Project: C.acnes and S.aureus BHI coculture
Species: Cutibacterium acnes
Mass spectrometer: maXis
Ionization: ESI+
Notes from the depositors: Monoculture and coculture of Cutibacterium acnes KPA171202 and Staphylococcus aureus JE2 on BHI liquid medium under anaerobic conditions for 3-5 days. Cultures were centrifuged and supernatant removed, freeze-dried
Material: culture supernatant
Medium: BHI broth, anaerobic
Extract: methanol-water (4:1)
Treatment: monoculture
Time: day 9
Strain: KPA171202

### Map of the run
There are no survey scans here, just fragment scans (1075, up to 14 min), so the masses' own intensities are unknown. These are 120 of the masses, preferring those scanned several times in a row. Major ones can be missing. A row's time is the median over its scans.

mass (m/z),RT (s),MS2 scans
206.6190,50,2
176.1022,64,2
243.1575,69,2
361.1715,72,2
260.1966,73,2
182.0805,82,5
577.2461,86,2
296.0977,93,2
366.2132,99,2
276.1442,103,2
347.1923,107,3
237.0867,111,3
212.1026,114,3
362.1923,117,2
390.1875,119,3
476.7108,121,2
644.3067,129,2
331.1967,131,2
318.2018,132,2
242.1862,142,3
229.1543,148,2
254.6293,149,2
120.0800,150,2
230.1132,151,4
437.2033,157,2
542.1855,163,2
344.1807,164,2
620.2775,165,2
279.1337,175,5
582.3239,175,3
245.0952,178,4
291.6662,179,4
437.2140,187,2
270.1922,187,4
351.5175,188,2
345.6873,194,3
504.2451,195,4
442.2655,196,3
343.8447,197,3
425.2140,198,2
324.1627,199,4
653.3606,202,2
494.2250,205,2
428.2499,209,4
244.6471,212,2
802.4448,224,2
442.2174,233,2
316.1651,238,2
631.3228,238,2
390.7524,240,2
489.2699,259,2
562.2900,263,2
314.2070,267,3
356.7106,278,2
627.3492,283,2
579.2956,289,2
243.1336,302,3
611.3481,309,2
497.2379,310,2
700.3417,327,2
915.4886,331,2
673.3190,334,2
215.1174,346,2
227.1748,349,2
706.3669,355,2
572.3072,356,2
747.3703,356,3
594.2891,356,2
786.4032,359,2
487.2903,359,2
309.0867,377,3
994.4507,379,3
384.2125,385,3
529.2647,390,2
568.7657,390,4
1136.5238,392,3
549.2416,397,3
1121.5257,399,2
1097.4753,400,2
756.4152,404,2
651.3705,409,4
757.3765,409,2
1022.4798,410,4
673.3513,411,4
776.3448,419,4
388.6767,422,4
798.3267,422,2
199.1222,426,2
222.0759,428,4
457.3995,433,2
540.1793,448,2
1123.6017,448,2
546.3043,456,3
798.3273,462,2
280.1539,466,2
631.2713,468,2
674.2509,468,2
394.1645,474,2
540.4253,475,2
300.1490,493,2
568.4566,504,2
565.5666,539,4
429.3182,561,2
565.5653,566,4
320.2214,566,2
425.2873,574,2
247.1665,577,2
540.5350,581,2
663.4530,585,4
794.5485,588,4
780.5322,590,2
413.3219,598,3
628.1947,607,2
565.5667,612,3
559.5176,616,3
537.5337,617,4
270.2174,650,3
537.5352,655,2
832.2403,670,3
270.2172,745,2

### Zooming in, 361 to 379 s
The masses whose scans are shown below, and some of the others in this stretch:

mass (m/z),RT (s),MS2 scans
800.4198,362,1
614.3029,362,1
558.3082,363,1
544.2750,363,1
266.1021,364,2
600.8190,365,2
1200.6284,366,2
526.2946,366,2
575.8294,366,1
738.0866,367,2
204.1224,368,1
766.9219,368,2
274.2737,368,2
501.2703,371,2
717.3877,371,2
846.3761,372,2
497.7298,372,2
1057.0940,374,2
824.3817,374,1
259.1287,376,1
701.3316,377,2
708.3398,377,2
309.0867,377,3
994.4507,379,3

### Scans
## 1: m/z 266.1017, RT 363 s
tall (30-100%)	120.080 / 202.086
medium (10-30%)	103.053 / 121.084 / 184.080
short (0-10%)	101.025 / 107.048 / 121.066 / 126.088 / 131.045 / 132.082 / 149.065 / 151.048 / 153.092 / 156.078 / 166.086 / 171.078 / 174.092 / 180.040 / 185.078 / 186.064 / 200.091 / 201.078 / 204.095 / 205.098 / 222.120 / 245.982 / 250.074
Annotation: Losses from the precursor: CH2O2 + H2O to 202.086. Ion C13H16NO5+, likely [M+H]+ of C13H15NO5; structure open. A better scan would help confirm this.
Ranked candidates for C13H15NO5 [M+H]+: N-succinyl-phenylalanine, O=C(O)CCC(=O)NC(Cc1ccccc1)C(=O)O 0.34; CC(C(=O)O)C(=O)NC(Cc1ccccc1)C(=O)O 0.04; none of these 0.62

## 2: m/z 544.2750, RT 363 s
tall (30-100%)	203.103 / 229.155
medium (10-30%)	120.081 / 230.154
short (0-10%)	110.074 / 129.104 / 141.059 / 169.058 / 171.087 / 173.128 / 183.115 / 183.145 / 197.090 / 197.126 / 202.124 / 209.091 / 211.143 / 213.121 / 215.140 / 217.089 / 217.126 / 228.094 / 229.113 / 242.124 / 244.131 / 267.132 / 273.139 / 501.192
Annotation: Ion C27H38N5O7+, likely [M+H]+ of C27H37N5O7; structure open. A better scan would help confirm this.

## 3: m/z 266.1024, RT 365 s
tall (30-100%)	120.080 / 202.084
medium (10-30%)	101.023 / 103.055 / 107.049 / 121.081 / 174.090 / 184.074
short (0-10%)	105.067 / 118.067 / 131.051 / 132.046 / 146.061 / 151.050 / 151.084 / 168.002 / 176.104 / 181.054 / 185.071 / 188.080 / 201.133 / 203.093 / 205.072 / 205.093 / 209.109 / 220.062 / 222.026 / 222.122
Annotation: Ion C13H16NO5+, likely [M+H]+ of C13H15NO5; structure open. A better scan would help confirm this.
Ranked candidates for C13H15NO5 [M+H]+: N-succinyl-phenylalanine, O=C(O)CCC(=O)NC(Cc1ccccc1)C(=O)O 0.34; CC(C(=O)O)C(=O)NC(Cc1ccccc1)C(=O)O 0.04; none of these 0.62

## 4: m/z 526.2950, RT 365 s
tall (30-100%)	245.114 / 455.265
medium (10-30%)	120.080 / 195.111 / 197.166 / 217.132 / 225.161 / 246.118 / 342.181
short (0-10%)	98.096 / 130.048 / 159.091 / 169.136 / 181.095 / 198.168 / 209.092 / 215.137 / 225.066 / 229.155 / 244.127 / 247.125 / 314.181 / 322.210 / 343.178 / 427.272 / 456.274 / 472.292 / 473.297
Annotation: By mass alone: 159.091 C10H11N2+, 120.080 C8H10N+, 98.096 C6H12N+.

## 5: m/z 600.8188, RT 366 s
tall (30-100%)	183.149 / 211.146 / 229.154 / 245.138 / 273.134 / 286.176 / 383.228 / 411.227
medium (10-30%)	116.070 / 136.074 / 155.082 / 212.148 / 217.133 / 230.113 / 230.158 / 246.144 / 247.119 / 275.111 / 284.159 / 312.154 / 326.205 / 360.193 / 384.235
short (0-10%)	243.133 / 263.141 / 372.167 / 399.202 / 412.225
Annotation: By mass alone: 116.070 C5H10NO2+.

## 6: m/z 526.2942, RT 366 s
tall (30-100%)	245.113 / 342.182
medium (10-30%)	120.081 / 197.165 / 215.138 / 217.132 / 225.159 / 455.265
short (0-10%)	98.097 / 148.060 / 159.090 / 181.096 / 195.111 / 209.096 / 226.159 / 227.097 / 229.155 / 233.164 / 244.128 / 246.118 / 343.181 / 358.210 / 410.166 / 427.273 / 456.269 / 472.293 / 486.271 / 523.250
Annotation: By mass alone: 159.090 C10H11N2+, 98.097 C6H12N+.

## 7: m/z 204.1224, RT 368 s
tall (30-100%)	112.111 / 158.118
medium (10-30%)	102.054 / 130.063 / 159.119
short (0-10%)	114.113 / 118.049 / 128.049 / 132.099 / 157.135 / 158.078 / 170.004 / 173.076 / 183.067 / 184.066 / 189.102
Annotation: Ion formula C9H18NO4+; adduct and structure open. Class: Carboxylic acids and derivatives. A better scan would help confirm this.

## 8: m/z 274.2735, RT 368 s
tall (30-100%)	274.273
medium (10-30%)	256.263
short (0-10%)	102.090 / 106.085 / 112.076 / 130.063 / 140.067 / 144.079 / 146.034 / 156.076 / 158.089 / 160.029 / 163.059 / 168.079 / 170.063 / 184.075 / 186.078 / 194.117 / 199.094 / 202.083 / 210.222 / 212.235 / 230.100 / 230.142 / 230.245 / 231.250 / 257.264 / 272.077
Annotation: Losses from the precursor: H2O to 256.263. Ion formula C16H36NO2+; adduct and structure open. A better scan would help confirm this.

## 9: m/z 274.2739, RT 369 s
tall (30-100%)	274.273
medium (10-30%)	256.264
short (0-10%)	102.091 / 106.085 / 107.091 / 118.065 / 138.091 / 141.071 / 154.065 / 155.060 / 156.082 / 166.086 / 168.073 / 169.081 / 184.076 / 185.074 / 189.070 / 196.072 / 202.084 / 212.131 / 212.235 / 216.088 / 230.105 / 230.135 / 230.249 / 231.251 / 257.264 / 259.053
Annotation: Ion formula C16H36NO2+; adduct and structure open. A better scan would help confirm this.

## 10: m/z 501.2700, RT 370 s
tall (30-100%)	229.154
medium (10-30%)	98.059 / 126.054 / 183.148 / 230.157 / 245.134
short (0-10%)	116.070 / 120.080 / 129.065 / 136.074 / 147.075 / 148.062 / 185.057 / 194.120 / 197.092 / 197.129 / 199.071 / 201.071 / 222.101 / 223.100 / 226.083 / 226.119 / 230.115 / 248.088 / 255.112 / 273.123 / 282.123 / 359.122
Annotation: Best ion formula, uncertain: C26H37N4O6+.
Ranked candidates for C26H36N4O6 [M+H]+: CCC(C)C(NC(=O)C1CCCN1C(=O)C(Cc1ccccc1)NC(=O)C1CCCN1C=O)C(=O)O (in silico) 0.11; none of these 0.89

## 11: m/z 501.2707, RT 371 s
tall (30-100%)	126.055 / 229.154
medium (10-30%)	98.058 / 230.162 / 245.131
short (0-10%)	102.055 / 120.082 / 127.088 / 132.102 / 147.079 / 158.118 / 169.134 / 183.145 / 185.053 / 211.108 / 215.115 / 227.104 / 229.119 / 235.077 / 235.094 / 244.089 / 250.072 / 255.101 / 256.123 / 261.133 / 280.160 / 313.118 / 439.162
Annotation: Best ion formula, uncertain: C26H37N4O6+. A better scan would help confirm this.

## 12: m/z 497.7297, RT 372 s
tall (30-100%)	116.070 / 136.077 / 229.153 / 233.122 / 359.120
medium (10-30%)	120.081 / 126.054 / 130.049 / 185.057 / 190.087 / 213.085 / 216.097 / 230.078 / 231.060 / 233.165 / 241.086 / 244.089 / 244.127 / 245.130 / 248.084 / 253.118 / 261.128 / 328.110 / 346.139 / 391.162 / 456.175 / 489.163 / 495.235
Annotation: By mass alone: 130.049 C5H8NO3+, 116.070 C5H10NO2+.

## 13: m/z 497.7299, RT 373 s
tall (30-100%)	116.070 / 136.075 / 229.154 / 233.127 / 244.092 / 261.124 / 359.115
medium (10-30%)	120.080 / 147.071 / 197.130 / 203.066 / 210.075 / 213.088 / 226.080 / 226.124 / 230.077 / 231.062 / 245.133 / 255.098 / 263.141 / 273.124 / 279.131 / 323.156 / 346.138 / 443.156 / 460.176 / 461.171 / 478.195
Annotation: By mass alone: 120.080 C8H10N+, 116.070 C5H10NO2+. Possible markers: 120.080 (phenylalanine immonium).

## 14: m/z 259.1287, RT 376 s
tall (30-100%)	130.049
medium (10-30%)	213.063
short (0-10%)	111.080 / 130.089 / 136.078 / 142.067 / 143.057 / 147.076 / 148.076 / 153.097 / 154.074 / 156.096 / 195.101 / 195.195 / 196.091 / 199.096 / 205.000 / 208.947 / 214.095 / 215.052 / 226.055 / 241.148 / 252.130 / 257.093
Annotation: Ion C11H19N2O5+, likely [M+H]+ of C11H18N2O5; structure open. Class: Carboxylic acids and derivatives.

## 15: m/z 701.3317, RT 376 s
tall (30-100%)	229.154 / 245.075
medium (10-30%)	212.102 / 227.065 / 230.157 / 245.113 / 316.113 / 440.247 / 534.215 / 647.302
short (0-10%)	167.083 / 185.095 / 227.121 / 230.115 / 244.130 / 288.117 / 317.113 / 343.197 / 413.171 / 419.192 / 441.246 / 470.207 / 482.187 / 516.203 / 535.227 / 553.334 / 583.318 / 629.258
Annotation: Candidate ion formulas, none certain: C40H44F3N4O4+ 0.50; C43H43F2N4O3+ 0.37.

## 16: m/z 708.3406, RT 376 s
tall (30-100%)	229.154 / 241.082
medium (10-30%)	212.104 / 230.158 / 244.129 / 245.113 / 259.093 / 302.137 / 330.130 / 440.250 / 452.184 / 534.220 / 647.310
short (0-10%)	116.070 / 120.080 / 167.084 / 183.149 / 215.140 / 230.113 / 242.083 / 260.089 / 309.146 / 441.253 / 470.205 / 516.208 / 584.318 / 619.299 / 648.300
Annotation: By mass alone: 120.080 C8H10N+, 116.070 C5H10NO2+.

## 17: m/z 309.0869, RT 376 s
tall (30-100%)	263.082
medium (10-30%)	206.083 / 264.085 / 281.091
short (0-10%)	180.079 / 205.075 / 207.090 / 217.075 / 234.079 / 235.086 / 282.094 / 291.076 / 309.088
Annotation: Losses from the precursor: CO to 281.091, CH2O2 to 263.082. Ion formula C17H13N2O4+; adduct and structure open. A better scan would help confirm this.

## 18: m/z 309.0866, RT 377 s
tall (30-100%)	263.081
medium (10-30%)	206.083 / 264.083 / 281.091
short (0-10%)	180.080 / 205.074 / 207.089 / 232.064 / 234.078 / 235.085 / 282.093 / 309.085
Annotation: Losses from the precursor: CO to 281.091, CH2O2 to 263.081. [M+H]+ of C17H12N2O4, probably Flazin, O=C(O)c1cc2c([nH]c3ccccc32)c(-c2ccc(CO)o2)n1. Class: Harmala alkaloids.
Ranked candidates for C17H12N2O4 [M+H]+: Flazin, O=C(O)c1cc2c([nH]c3ccccc32)c(-c2ccc(CO)o2)n1 0.81; none of these 0.19

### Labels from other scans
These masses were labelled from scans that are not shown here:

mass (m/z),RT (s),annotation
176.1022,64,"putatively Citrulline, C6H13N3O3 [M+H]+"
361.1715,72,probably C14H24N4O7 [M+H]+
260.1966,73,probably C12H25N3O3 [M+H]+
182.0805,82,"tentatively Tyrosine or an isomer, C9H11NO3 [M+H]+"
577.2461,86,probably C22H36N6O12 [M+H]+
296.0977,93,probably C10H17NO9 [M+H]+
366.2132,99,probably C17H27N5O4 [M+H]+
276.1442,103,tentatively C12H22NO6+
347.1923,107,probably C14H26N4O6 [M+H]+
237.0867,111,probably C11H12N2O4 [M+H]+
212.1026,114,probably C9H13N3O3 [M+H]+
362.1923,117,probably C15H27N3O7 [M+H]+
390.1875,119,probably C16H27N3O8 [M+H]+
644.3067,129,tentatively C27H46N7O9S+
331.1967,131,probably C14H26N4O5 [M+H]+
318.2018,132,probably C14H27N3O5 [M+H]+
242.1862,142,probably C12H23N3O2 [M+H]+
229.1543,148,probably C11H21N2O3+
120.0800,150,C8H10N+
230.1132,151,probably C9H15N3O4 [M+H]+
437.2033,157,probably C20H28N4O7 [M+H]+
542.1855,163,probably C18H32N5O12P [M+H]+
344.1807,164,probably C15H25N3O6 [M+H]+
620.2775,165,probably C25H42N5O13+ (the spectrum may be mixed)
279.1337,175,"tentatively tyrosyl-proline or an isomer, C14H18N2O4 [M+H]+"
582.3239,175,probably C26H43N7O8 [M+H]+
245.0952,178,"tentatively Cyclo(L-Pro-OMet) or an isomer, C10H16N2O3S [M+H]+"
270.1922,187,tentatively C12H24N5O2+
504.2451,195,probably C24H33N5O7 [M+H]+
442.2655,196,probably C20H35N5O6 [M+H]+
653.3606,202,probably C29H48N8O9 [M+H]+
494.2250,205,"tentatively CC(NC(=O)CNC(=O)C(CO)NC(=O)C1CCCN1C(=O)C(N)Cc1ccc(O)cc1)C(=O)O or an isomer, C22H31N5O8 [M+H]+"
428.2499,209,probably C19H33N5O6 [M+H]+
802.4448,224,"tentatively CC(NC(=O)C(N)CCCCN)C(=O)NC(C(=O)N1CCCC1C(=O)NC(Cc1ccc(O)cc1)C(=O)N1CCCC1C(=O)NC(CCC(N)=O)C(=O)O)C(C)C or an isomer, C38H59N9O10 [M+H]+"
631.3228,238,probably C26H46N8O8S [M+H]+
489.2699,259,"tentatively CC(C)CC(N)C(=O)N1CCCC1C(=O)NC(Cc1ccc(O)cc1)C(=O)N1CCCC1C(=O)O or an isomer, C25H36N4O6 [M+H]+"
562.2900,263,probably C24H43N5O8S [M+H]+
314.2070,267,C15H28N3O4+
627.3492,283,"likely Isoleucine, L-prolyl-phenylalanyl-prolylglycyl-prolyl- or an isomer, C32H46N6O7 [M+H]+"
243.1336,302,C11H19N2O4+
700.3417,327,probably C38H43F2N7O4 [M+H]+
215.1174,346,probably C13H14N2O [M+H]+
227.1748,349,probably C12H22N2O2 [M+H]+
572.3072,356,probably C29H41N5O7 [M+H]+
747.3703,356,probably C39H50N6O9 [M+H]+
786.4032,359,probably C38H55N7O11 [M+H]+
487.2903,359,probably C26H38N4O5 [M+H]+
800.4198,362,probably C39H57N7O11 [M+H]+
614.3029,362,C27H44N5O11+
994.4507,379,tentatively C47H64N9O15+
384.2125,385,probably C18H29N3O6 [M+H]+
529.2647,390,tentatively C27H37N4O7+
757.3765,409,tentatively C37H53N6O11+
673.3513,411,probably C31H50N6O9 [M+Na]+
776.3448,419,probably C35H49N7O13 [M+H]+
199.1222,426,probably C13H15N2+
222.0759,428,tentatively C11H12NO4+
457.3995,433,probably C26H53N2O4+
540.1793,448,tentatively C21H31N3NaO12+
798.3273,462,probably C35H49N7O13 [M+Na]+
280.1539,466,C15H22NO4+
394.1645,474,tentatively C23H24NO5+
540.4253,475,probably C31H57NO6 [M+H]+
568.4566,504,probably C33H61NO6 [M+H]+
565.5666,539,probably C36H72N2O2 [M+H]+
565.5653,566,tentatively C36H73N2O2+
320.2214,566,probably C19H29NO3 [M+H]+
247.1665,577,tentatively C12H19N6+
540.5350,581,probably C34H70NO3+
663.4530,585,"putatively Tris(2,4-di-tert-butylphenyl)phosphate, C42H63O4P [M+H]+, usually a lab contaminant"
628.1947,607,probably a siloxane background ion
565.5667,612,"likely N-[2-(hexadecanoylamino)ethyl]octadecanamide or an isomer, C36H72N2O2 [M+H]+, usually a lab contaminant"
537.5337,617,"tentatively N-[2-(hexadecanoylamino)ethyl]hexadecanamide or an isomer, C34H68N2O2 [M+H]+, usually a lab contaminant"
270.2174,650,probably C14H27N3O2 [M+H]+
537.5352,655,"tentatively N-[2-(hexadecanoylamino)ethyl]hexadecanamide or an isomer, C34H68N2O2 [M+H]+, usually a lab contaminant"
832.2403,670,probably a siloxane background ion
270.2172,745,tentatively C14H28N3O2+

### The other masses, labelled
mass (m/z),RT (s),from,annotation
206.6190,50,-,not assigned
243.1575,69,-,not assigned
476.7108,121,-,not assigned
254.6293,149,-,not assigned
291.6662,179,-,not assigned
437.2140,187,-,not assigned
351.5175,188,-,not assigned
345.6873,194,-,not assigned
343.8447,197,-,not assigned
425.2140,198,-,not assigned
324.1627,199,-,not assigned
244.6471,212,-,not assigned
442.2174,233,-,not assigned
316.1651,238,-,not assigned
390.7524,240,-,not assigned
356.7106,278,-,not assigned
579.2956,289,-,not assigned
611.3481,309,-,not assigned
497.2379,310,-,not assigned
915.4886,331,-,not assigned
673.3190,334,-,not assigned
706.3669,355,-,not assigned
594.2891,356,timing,probably [M+Na]+ of the molecule that gives 572.3072 (C29H41N5O7)
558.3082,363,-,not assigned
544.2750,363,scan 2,probably C27H37N5O7 [M+H]+
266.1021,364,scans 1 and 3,probably C13H15NO5 [M+H]+
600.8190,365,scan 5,not assigned
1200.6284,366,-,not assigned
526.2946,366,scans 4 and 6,not assigned
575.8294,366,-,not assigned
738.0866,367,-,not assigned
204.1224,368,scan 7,probably C9H18NO4+
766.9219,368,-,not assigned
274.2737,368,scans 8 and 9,probably C16H36NO2+
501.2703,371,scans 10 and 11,tentatively C26H37N4O6+
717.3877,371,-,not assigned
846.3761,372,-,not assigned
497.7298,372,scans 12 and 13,not assigned
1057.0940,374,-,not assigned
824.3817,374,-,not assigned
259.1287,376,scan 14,probably C11H18N2O5 [M+H]+
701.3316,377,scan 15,not assigned
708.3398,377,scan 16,not assigned
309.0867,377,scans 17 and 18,"likely Flazin, C17H12N2O4 [M+H]+"
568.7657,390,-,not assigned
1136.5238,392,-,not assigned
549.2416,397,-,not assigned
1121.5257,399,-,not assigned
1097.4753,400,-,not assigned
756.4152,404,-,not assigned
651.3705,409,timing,probably [M+H]+ of the molecule that gives 673.3513 (C31H50N6O9)
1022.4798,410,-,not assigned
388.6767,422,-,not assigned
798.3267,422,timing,probably [M+Na]+ of the molecule that gives 776.3448 (C35H49N7O13)
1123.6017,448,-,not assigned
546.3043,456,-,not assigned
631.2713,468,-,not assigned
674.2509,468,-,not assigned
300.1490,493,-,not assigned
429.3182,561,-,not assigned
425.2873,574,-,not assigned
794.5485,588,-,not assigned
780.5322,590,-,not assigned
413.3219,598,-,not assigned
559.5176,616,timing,"probably [M+Na]+ of the molecule that gives 537.5337 (tentatively N-[2-(hexadecanoylamino)ethyl]hexadecanamide or an isomer), usually a lab contaminant"

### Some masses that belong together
- At 356 s, 2 masses probably come from one molecule, C29H41N5O7: 572.3072 [M+H]+ and 594.2891 [M+Na]+.
- At 411 s, 2 masses probably come from one molecule, C31H50N6O9: 673.3513 [M+Na]+ and 651.3705 [M+H]+.
- At 419 s, 2 masses probably come from one molecule, C35H49N7O13: 776.3448 [M+H]+ and 798.3267 [M+Na]+.
- At 617 s, 2 masses probably come from one molecule, tentatively N-[2-(hexadecanoylamino)ethyl]hexadecanamide or an isomer (C34H68N2O2), usually a lab contaminant: 537.5337 [M+H]+ and 559.5176 [M+Na]+.